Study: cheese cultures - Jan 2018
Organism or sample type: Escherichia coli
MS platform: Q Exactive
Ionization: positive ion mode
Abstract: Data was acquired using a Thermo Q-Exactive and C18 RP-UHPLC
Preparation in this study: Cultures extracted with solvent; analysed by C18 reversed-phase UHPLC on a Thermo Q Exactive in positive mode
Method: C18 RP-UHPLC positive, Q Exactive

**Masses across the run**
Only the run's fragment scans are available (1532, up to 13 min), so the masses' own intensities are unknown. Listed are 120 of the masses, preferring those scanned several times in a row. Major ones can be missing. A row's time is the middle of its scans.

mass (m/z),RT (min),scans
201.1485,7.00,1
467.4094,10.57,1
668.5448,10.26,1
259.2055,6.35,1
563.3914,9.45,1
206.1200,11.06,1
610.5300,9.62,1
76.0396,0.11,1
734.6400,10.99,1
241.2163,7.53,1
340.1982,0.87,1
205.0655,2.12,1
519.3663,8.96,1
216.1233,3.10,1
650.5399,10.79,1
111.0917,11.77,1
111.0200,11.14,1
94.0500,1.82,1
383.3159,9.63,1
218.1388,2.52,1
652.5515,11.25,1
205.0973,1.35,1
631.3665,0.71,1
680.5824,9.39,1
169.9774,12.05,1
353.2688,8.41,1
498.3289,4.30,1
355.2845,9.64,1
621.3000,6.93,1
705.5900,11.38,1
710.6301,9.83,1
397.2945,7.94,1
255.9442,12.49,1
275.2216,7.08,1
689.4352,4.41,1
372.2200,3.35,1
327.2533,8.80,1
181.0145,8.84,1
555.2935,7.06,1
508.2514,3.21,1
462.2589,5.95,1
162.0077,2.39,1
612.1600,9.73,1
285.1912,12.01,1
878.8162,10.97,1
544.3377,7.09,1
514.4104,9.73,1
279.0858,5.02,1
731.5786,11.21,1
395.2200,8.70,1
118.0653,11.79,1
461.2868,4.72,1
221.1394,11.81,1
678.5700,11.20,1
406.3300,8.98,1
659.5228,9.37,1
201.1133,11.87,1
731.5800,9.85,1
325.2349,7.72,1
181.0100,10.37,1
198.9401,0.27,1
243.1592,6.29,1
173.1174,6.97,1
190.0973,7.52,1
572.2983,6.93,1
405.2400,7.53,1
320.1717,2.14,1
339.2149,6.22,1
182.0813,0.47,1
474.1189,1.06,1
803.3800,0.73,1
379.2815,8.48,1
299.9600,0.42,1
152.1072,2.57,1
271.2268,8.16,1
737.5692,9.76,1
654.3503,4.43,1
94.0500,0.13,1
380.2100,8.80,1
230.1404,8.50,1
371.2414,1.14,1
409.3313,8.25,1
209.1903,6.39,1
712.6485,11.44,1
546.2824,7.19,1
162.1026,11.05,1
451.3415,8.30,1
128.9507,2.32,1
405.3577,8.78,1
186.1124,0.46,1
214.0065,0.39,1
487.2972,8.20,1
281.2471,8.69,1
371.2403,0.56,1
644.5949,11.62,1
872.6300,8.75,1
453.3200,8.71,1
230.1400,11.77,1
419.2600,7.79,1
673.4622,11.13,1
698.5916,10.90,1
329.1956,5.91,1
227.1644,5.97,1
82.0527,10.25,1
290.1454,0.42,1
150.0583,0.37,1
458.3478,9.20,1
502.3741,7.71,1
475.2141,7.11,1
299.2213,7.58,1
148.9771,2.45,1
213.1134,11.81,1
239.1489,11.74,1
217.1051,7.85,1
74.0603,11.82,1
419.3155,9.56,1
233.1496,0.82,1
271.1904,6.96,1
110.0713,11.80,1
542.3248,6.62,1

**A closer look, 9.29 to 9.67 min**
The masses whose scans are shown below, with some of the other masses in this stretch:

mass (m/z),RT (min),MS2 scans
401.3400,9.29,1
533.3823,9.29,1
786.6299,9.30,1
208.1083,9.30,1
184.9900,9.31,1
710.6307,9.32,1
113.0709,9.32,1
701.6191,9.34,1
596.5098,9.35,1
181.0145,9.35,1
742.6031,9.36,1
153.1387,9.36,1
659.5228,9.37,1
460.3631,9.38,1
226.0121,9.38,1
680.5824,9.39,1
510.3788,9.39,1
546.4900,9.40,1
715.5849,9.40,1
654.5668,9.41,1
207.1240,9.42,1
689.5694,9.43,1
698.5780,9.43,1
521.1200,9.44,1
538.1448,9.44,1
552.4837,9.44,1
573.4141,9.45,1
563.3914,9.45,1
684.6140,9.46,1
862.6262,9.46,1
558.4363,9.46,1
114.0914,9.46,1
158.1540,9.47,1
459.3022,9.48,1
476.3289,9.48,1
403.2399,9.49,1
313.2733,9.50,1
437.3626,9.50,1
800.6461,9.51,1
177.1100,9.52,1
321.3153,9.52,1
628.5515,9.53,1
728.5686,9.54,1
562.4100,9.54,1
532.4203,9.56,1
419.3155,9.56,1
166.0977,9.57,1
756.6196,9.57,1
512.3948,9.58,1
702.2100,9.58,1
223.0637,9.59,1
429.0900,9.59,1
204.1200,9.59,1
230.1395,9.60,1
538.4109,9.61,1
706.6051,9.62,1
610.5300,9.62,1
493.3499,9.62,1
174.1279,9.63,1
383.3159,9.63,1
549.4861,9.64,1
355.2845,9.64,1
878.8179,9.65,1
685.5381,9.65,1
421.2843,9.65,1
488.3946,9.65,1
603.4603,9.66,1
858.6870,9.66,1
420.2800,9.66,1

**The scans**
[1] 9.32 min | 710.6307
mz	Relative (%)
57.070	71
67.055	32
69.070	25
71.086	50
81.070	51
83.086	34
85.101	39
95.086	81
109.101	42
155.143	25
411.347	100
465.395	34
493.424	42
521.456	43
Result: triacylglycerol; TG 40:1; C43H80O6; [M+NH4]+.
Assigned peaks: 57.070: C4H9+ | 67.055: C5H7+ | 69.070: C5H9+ | 71.086: C5H11+ | 81.070: C6H9+ | 83.086: C6H11+ | 85.101: C6H13+ | 95.086: C7H11+ | 109.101: C8H13+ | 155.143: C10H19O+ | 411.347: C25H47O4+ | 465.395: C29H53O4+ | 493.424: C31H57O4+ | 521.456: C33H61O4+

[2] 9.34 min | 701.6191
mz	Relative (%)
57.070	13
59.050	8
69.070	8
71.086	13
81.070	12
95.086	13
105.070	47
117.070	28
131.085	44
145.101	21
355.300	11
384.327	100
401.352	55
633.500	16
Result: Best ion formula, uncertain: C44H81N2O4+.
Assigned peaks: 57.070: C4H9+ | 59.050: C3H7O+ | 69.070: C5H9+ | 71.086: C5H11+ | 81.070: C6H9+ | 95.086: C7H11+ | 105.070: C8H9+ | 117.070: C9H9+ | 131.085: C10H11+ | 145.101: C11H13+ | 355.300: C25H39O+ | 384.327: C26H42NO+ | 401.352: C26H45N2O+
Candidates for C44H80N2O4 [M+H]+, with the chance of each: CCCCCCC(O)CCCCCCCCCCC(=O)NCc1cccc(CNC(=O)CCCCCCCCCCC(O)CCCCCC)c1, p=0.32 | CCCCCCC(O)CCCCCCCCCCC(=O)NCc1ccc(CNC(=O)CCCCCCCCCCC(O)CCCCCC)cc1, p=0.08 | CCC(O)CCCCCCCCCCCCCCC(=O)NCc1cccc(CNC(=O)CCCCCCCCCCCCCCC(O)CC)c1, p=0.03 | CCCC(O)CCCCCCCCCCCCCC(=O)NCc1cccc(CNC(=O)CCCCCCCCCCCCCC(O)CCC)c1, p=0.03 | something else, p=0.54

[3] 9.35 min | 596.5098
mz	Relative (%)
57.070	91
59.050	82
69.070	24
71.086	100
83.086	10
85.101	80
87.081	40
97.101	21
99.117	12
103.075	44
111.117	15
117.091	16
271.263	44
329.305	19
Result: [M+NH4]+ of C32H66O8; a weak lead is CCCCCCCCCCCCCOCC(C)OCC(C)OCC(C)OCC(C)OCC(C)OCCOCCO or something close to it. Class: Organooxygen compounds.
Assigned peaks: 57.070: C4H9+ | 59.050: C3H7O+ | 69.070: C5H9+ | 71.086: C5H11+ | 83.086: C6H11+ | 85.101: C6H13+ | 87.081: C5H11O+ | 97.101: C7H13+ | 99.117: C7H15+ | 103.075: C5H11O2+ | 111.117: C8H15+ | 117.091: C6H13O2+ | 271.263: C17H35O2+
Candidates for C32H66O8 [M+NH4]+, with the chance of each: CCCCCCCCCCCCCOCC(C)OCC(C)OCC(C)OCC(C)OCC(C)OCCOCCO, p=0.25 | CCCCCCCCCCCCCCOCC(C)OCC(C)OCC(C)OCC(C)OCCOCCOCCO, p=0.03 | something else, p=0.72

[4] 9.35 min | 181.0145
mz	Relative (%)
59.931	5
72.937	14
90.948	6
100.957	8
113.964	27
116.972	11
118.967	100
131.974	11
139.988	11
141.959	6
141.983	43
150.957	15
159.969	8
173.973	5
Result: Likely inorganic or metal-containing ion.

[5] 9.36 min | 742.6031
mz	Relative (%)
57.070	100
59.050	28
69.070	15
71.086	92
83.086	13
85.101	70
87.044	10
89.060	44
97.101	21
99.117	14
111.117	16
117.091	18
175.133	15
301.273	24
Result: Ion C39H84NO11+, likely [M+NH4]+ of C39H80O11; structure open. Class: Organooxygen compounds.
Assigned peaks: 57.070: C4H9+ | 59.050: C3H7O+ | 69.070: C5H9+ | 71.086: C5H11+ | 83.086: C6H11+ | 85.101: C6H13+ | 87.044: C4H7O2+ | 97.101: C7H13+ | 99.117: C7H15+ | 111.117: C8H15+ | 117.091: C6H13O2+ | 175.133: C9H19O3+ | 301.273: C18H37O3+
Candidates for C39H80O11 [M+NH4]+, with the chance of each: CCCCCCCCCCCCOCCOCCOCCOCCOCCOCCOCCOCCOCCOCCOCCCCCCC, p=0.05 | CCCCCCCCCCCCOCCOCCOCCOCC(C)OCC(C)OCC(C)OCC(C)OCC(C)OCC(C)OCC(C)O (in silico), p=0.05 | CCCCCCCCCCCCOCC(C)OCC(C)OCC(C)OCC(C)OCC(C)OCC(C)OCC(C)OCCOCCOCCO (in silico), p=0.03 | something else, p=0.87

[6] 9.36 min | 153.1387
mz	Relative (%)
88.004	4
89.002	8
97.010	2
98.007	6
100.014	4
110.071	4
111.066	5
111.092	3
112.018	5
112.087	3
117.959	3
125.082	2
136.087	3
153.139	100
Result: Ion formula C9H17N2+; adduct and structure open. Another ion of the same compound would help confirm this.

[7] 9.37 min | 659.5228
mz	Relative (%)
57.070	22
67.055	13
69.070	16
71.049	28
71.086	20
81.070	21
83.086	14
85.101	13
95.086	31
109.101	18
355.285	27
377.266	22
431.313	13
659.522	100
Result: Ion C39H72NaO6+, likely [M+Na]+ of C39H72O6; structure open.
Assigned peaks: 57.070: C4H9+ | 67.055: C5H7+ | 69.070: C5H9+ | 71.049: C4H7O+ | 71.086: C5H11+ | 81.070: C6H9+ | 83.086: C6H11+ | 85.101: C6H13+ | 95.086: C7H11+ | 109.101: C8H13+ | 355.285: C21H39O4+ | 377.266: C21H38NaO4+ | 431.313: C25H44NaO4+ | 659.522: C39H72NaO6+ (precursor)

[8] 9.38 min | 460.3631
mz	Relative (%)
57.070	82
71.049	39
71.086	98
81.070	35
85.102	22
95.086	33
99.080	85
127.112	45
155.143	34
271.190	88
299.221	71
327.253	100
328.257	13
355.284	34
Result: Ion C25H50NO6+, likely [M+NH4]+ of C25H46O6; structure open. Class: Glycerolipids.
Assigned peaks: 57.070: C4H9+ | 71.049: C4H7O+ | 71.086: C5H11+ | 81.070: C6H9+ | 85.102: C6H13+ | 95.086: C7H11+ | 99.080: C6H11O+ | 127.112: C8H15O+ | 155.143: C10H19O+ | 271.190: C15H27O4+ | 299.221: C17H31O4+ | 327.253: C19H35O4+ | 355.284: C21H39O4+

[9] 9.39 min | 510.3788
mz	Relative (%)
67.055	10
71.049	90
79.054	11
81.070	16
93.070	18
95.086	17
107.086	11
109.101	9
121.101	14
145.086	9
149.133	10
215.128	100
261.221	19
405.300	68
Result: Ion formula C29H52NO6+; adduct and structure open. Class: Glycerolipids.
Assigned peaks: 67.055: C5H7+ | 71.049: C4H7O+ | 79.054: C6H7+ | 81.070: C6H9+ | 93.070: C7H9+ | 95.086: C7H11+ | 107.086: C8H11+ | 109.101: C8H13+ | 121.101: C9H13+ | 145.086: C7H13O3+ | 149.133: C11H17+ | 215.128: C11H19O4+ | 261.221: C18H29O+ | 405.300: C25H41O4+

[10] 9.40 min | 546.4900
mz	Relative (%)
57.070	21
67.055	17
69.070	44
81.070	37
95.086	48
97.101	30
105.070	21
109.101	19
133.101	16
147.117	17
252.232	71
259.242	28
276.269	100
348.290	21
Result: A weak lead: Cer 35:3;O3, C35H65NO4, [M+H-H2O]+.
Assigned peaks: 57.070: C4H9+ | 67.055: C5H7+ | 69.070: C5H9+ | 81.070: C6H9+ | 95.086: C7H11+ | 97.101: C7H13+ | 105.070: C8H9+ | 109.101: C8H13+ | 133.101: C10H13+ | 147.117: C11H15+ | 252.232: C16H30NO+ | 259.242: C19H31+ | 276.269: C19H34N+ | 348.290: C22H38NO2+

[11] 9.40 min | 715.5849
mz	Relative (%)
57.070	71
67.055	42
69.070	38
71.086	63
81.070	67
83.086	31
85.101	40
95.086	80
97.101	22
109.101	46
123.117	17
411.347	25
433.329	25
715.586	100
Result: Elutes with scan 1, and together they fit one molecule, C43H80O6, as [M+NH4]+ there and [M+Na]+ here. So this ion is probably C43H80NaO6+.
Assigned peaks: 57.070: C4H9+ | 67.055: C5H7+ | 69.070: C5H9+ | 71.086: C5H11+ | 81.070: C6H9+ | 83.086: C6H11+ | 85.101: C6H13+ | 95.086: C7H11+ | 97.101: C7H13+ | 109.101: C8H13+ | 123.117: C9H15+ | 411.347: C25H47O4+ | 433.329: C25H46NaO4+ | 715.586: C43H80NaO6+ (precursor)

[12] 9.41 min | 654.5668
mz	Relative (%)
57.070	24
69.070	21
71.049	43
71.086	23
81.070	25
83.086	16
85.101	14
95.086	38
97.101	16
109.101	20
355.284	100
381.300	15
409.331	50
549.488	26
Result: Appears at about the same time as scan 7, and the two masses fit one molecule, C39H72O6, as [M+Na]+ there and [M+NH4]+ here. So this ion is probably C39H76NO6+.
Assigned peaks: 57.070: C4H9+ | 69.070: C5H9+ | 71.049: C4H7O+ | 71.086: C5H11+ | 81.070: C6H9+ | 83.086: C6H11+ | 85.101: C6H13+ | 95.086: C7H11+ | 97.101: C7H13+ | 109.101: C8H13+ | 355.284: C21H39O4+ | 381.300: C23H41O4+ | 409.331: C25H45O4+ | 549.488: C35H65O4+

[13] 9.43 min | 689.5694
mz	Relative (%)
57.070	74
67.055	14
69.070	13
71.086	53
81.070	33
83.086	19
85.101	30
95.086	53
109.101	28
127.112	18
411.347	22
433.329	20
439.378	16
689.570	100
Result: Best ion formula, uncertain: C41H78NaO6+.
Assigned peaks: 57.070: C4H9+ | 67.055: C5H7+ | 69.070: C5H9+ | 71.086: C5H11+ | 81.070: C6H9+ | 83.086: C6H11+ | 85.101: C6H13+ | 95.086: C7H11+ | 109.101: C8H13+ | 127.112: C8H15O+ | 411.347: C25H47O4+ | 433.329: C25H46NaO4+ | 439.378: C27H51O4+ | 689.570: C41H78NaO6+ (precursor)

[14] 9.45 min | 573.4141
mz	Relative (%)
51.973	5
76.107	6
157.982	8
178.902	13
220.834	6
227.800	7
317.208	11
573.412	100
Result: Best ion formula, uncertain: C30H62KO7+. Another ion of the same compound would help confirm this.

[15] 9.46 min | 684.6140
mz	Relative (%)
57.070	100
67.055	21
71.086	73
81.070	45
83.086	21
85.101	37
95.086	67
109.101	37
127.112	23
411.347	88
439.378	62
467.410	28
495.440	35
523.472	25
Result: Level 3: TG 38:0 | C41H78O6 | [M+NH4]+.
Assigned peaks: 57.070: C4H9+ | 67.055: C5H7+ | 71.086: C5H11+ | 81.070: C6H9+ | 83.086: C6H11+ | 85.101: C6H13+ | 95.086: C7H11+ | 109.101: C8H13+ | 127.112: C8H15O+ | 411.347: C25H47O4+ | 439.378: C27H51O4+ | 467.410: C29H55O4+ | 495.440: C31H59O4+ | 523.472: C33H63O4+

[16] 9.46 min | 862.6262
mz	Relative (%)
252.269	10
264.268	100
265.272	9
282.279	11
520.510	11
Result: Lipid Hex2Cer 18:1;O2/16:0 (C46H87NO13, [M+H]+), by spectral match. Double-bond positions are not determined. Belongs to dihexosylceramide.
Assigned peaks: 252.269: C17H34N+ | 264.268: C18H34N+ | 282.279: C18H36NO+ | 520.510: C34H66NO2+

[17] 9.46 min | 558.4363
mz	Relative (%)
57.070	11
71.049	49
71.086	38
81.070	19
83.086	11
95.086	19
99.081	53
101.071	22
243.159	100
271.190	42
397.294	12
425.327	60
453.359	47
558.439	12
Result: Candidate ion formulas, none certain: C31H60NO7+, score 0.89. If C31H60NO7+: fragments: 453.359 C27H49O5+, 425.327 C25H45O5+, 397.294 C23H41O5+, 271.190 C15H27O4+, 243.159 C13H23O4+, 99.081 C6H11O+, 95.086 C7H11+, 83.086 C6H11+, 81.070 C6H9+, 71.086 C5H11+, 71.049 C4H7O+, 57.070 C4H9+.

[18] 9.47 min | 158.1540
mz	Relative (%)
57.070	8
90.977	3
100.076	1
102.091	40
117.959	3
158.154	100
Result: Ion C9H20NO+, likely [M+H]+ of C9H19NO; structure open.
Assigned peaks: 57.070: C4H9+ | 102.091: C5H12NO+ | 158.154: C9H20NO+ (precursor)

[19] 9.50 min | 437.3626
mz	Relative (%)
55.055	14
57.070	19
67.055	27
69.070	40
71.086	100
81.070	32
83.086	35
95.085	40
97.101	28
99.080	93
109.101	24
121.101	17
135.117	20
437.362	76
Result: Ion formula C27H49O4+; adduct and structure open. Class: Glycerolipids.
Assigned peaks: 55.055: C4H7+ | 57.070: C4H9+ | 67.055: C5H7+ | 69.070: C5H9+ | 71.086: C5H11+ | 81.070: C6H9+ | 83.086: C6H11+ | 95.085: C7H11+ | 97.101: C7H13+ | 99.080: C6H11O+ | 109.101: C8H13+ | 121.101: C9H13+ | 135.117: C10H15+ | 437.362: C27H49O4+ (precursor)

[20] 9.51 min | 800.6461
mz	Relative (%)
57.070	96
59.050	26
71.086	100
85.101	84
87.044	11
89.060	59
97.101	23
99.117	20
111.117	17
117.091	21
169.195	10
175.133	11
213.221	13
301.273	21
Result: Ion C42H90NO12+, likely [M+NH4]+ of C42H86O12; structure open.
Assigned peaks: 57.070: C4H9+ | 59.050: C3H7O+ | 71.086: C5H11+ | 85.101: C6H13+ | 87.044: C4H7O2+ | 97.101: C7H13+ | 99.117: C7H15+ | 111.117: C8H15+ | 117.091: C6H13O2+ | 169.195: C12H25+ | 175.133: C9H19O3+ | 213.221: C14H29O+ | 301.273: C18H37O3+

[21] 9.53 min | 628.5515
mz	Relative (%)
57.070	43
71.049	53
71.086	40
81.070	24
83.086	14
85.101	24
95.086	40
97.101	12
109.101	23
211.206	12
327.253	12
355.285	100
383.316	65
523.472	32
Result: Ion C37H74NO6+, likely [M+NH4]+ of C37H70O6; structure open. Class: Glycerolipids.
Assigned peaks: 57.070: C4H9+ | 71.049: C4H7O+ | 71.086: C5H11+ | 81.070: C6H9+ | 83.086: C6H11+ | 85.101: C6H13+ | 95.086: C7H11+ | 97.101: C7H13+ | 109.101: C8H13+ | 211.206: C14H27O+ | 327.253: C19H35O4+ | 355.285: C21H39O4+ | 383.316: C23H43O4+ | 523.472: C33H63O4+

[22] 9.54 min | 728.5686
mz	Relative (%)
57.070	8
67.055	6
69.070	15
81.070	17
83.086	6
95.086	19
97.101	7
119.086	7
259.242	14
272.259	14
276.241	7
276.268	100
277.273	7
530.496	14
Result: [M+H]+ of HexCer 35:2;O3, C41H77NO9.
Assigned peaks: 57.070: C4H9+ | 67.055: C5H7+ | 69.070: C5H9+ | 81.070: C6H9+ | 83.086: C6H11+ | 95.086: C7H11+ | 97.101: C7H13+ | 119.086: C9H11+ | 259.242: C19H31+ | 272.259: C16H34NO2+ | 276.268: C19H34N+

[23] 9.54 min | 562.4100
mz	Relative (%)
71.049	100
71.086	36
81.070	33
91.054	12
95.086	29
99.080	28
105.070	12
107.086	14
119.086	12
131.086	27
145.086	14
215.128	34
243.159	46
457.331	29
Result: Best ion formula, uncertain: C33H56NO6+.
Assigned peaks: 71.049: C4H7O+ | 71.086: C5H11+ | 81.070: C6H9+ | 91.054: C7H7+ | 95.086: C7H11+ | 99.080: C6H11O+ | 105.070: C8H9+ | 107.086: C8H11+ | 119.086: C9H11+ | 131.086: C10H11+ | 145.086: C7H13O3+ | 215.128: C11H19O4+ | 243.159: C13H23O4+ | 457.331: C29H45O4+

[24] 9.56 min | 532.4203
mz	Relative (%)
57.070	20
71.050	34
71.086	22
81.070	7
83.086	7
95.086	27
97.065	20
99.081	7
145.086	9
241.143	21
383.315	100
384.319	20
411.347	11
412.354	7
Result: Best ion formula, uncertain: C29H58NO7+.
Assigned peaks: 57.070: C4H9+ | 71.050: C4H7O+ | 71.086: C5H11+ | 81.070: C6H9+ | 83.086: C6H11+ | 95.086: C7H11+ | 97.065: C6H9O+ | 99.081: C6H11O+ | 145.086: C7H13O3+ | 241.143: C13H21O4+ | 383.315: C23H43O4+ | 411.347: C25H47O4+

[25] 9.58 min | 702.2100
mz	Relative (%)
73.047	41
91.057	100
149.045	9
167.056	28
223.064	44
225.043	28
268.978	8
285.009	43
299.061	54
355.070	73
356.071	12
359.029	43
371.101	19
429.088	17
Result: Likely siloxane background ion.

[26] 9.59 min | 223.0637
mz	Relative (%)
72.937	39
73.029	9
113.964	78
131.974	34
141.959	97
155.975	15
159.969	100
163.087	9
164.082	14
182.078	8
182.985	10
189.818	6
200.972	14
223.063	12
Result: Likely inorganic or metal-containing ion.

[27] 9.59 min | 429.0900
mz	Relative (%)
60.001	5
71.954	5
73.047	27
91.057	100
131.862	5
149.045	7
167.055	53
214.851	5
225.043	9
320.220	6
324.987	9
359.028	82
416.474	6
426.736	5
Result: Likely siloxane background ion.

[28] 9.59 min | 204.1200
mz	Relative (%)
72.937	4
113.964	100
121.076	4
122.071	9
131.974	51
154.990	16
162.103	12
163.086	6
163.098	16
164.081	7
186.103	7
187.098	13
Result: No annotation.

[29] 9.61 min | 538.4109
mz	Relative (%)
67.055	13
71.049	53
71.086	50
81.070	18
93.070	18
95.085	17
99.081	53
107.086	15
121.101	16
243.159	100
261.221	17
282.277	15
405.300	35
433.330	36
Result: Ion formula C31H56NO6+; adduct and structure open.
Assigned peaks: 67.055: C5H7+ | 71.049: C4H7O+ | 71.086: C5H11+ | 81.070: C6H9+ | 93.070: C7H9+ | 95.085: C7H11+ | 99.081: C6H11O+ | 107.086: C8H11+ | 121.101: C9H13+ | 243.159: C13H23O4+ | 261.221: C18H29O+ | 405.300: C25H41O4+ | 433.330: C27H45O4+

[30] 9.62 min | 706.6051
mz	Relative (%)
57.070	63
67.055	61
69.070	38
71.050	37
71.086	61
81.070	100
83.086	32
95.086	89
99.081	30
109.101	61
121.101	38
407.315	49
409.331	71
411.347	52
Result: Low-mass fragments fit 121.101 C9H13+, 109.101 C8H13+, 99.081 C6H11O+, 95.086 C7H11+, 83.086 C6H11+, 81.070 C6H9+, 71.086 C5H11+, 71.050 C4H7O+, 69.070 C5H9+, 67.055 C5H7+, 57.070 C4H9+.

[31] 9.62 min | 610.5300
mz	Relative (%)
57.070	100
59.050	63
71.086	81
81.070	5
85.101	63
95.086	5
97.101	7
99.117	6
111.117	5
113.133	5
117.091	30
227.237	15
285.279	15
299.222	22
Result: Low-mass fragments fit 117.091 C6H13O2+, 113.133 C8H17+, 111.117 C8H15+, 99.117 C7H15+, 97.101 C7H13+, 95.086 C7H11+, 85.101 C6H13+, 81.070 C6H9+, 71.086 C5H11+, 59.050 C3H7O+, 57.070 C4H9+. Candidate ion formulas, none certain: C39H68N3O2+, score 0.41.

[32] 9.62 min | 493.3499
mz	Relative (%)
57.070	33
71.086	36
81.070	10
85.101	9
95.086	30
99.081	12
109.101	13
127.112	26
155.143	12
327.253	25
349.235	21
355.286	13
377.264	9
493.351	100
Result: Best ion formula, uncertain: C27H50NaO6+.
Assigned peaks: 57.070: C4H9+ | 71.086: C5H11+ | 81.070: C6H9+ | 85.101: C6H13+ | 95.086: C7H11+ | 99.081: C6H11O+ | 109.101: C8H13+ | 127.112: C8H15O+ | 155.143: C10H19O+ | 327.253: C19H35O4+ | 349.235: C19H34NaO4+ | 355.286: C21H39O4+ | 493.351: C27H50NaO6+ (precursor)

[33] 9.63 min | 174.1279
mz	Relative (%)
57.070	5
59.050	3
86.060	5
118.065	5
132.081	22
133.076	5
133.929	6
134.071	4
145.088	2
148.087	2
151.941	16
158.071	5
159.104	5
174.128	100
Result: [M+H]+ of C12H15N; best candidate, uncertain: 2,2,4-Trimethyl-1,2-dihydroquinoline, CC1=CC(C)(C)Nc2ccccc21.

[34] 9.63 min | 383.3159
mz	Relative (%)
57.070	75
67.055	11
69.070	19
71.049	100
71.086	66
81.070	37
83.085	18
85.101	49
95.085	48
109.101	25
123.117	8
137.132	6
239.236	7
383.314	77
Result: Ion formula C23H43O4+; adduct and structure open. Possibly formed in the source.
Assigned peaks: 57.070: C4H9+ | 67.055: C5H7+ | 69.070: C5H9+ | 71.049: C4H7O+ | 71.086: C5H11+ | 81.070: C6H9+ | 83.085: C6H11+ | 85.101: C6H13+ | 95.085: C7H11+ | 109.101: C8H13+ | 123.117: C9H15+ | 137.132: C10H17+ | 239.236: C16H31O+ | 383.314: C23H43O4+ (precursor)

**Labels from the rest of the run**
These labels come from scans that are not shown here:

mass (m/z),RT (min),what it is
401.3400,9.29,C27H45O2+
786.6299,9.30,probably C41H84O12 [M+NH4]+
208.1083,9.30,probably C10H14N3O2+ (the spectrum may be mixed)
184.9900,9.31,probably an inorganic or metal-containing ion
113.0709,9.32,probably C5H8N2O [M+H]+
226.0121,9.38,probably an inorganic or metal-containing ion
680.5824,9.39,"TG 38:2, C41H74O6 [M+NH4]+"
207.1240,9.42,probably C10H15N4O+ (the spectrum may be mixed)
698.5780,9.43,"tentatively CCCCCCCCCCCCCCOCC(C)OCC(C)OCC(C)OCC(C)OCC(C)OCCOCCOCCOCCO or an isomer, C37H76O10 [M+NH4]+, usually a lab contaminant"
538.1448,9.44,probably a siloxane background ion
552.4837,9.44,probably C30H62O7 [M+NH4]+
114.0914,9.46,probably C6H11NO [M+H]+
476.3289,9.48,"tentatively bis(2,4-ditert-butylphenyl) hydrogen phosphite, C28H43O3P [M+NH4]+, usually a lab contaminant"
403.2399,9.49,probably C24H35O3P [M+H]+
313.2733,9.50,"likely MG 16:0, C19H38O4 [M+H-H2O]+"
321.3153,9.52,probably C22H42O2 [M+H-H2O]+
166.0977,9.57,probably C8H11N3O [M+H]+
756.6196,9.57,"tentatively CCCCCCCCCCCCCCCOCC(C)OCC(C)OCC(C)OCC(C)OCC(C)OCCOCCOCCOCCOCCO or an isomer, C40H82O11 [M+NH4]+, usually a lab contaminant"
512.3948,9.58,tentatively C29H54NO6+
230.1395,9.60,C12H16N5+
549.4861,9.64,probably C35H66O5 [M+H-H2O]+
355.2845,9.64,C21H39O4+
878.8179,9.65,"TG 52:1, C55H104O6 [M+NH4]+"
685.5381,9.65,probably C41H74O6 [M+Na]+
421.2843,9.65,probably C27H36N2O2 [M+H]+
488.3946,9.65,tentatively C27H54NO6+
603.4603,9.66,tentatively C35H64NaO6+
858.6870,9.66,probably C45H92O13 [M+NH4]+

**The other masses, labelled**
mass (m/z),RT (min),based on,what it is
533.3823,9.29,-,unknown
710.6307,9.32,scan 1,"TG 40:1, C43H80O6 [M+NH4]+"
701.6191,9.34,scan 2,tentatively C44H81N2O4+
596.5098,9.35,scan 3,"tentatively CCCCCCCCCCCCCOCC(C)OCC(C)OCC(C)OCC(C)OCC(C)OCCOCCO or an isomer, C32H66O8 [M+NH4]+, usually a lab contaminant"
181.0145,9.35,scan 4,probably an inorganic or metal-containing ion
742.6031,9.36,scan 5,probably C39H80O11 [M+NH4]+
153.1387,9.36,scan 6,probably C9H17N2+
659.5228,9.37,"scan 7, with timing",probably [M+Na]+ of the molecule that gives 654.5668 (C39H72O6)
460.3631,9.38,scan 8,probably C25H46O6 [M+NH4]+
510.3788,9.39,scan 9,C29H52NO6+
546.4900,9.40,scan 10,"tentatively Cer 35:3;O3, C35H65NO4 [M+H-H2O]+"
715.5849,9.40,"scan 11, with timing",probably [M+Na]+ of the molecule that gives 710.6307 (TG 40:1)
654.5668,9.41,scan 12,probably C39H72O6 [M+NH4]+
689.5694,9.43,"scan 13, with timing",probably [M+Na]+ of the molecule that gives 684.6140 (TG 38:0)
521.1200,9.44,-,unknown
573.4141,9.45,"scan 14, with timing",probably [M+K]+ of the molecule that gives 552.4837 (C30H62O7)
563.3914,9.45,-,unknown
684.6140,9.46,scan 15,"TG 38:0, C41H78O6 [M+NH4]+"
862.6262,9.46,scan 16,"putatively Hex2Cer 18:1;O2/16:0, C46H87NO13 [M+H]+"
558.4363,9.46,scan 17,unknown
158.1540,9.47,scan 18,probably C9H19NO [M+H]+
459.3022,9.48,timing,"probably [M+H]+ of the molecule that gives 476.3289 (C28H43O3P), usually a lab contaminant"
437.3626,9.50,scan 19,C27H49O4+
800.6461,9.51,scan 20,probably C42H86O12 [M+NH4]+
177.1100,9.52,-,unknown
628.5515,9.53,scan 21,probably C37H70O6 [M+NH4]+
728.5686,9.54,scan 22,"HexCer 35:2;O3, C41H77NO9 [M+H]+"
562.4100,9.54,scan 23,tentatively C33H56NO6+
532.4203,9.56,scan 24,tentatively C29H58NO7+
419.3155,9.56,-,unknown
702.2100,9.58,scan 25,probably a siloxane background ion
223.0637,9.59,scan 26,probably an inorganic or metal-containing ion
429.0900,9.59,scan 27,probably a siloxane background ion
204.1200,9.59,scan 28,unknown
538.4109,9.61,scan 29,C31H56NO6+
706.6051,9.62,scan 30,unknown
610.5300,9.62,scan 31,unknown
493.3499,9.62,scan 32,tentatively C27H50NaO6+
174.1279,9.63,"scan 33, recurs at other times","tentatively 2,2,4-Trimethyl-1,2-dihydroquinoline, C12H15N [M+H]+, usually a lab contaminant (perhaps background, or a peak's tail)"
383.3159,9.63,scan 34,C23H43O4+
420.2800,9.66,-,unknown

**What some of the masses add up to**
- At 9.32 min, 2 masses probably come from one molecule, TG 40:1 (C43H80O6): 710.6307 [M+NH4]+ and 715.5849 [M+Na]+.
- At 9.41 min, 2 masses probably come from one molecule, C39H72O6: 654.5668 [M+NH4]+ and 659.5228 [M+Na]+.
- At 9.44 min, 2 masses probably come from one molecule, C30H62O7: 552.4837 [M+NH4]+ and 573.4141 [M+K]+.
- At 9.46 min, 2 masses probably come from one molecule, TG 38:0 (C41H78O6): 684.6140 [M+NH4]+ and 689.5694 [M+Na]+.
- At 9.48 min, 2 masses probably come from one molecule, tentatively bis(2,4-ditert-butylphenyl) hydrogen phosphite (C28H43O3P), usually a lab contaminant: 476.3289 [M+NH4]+ and 459.3022 [M+H]+.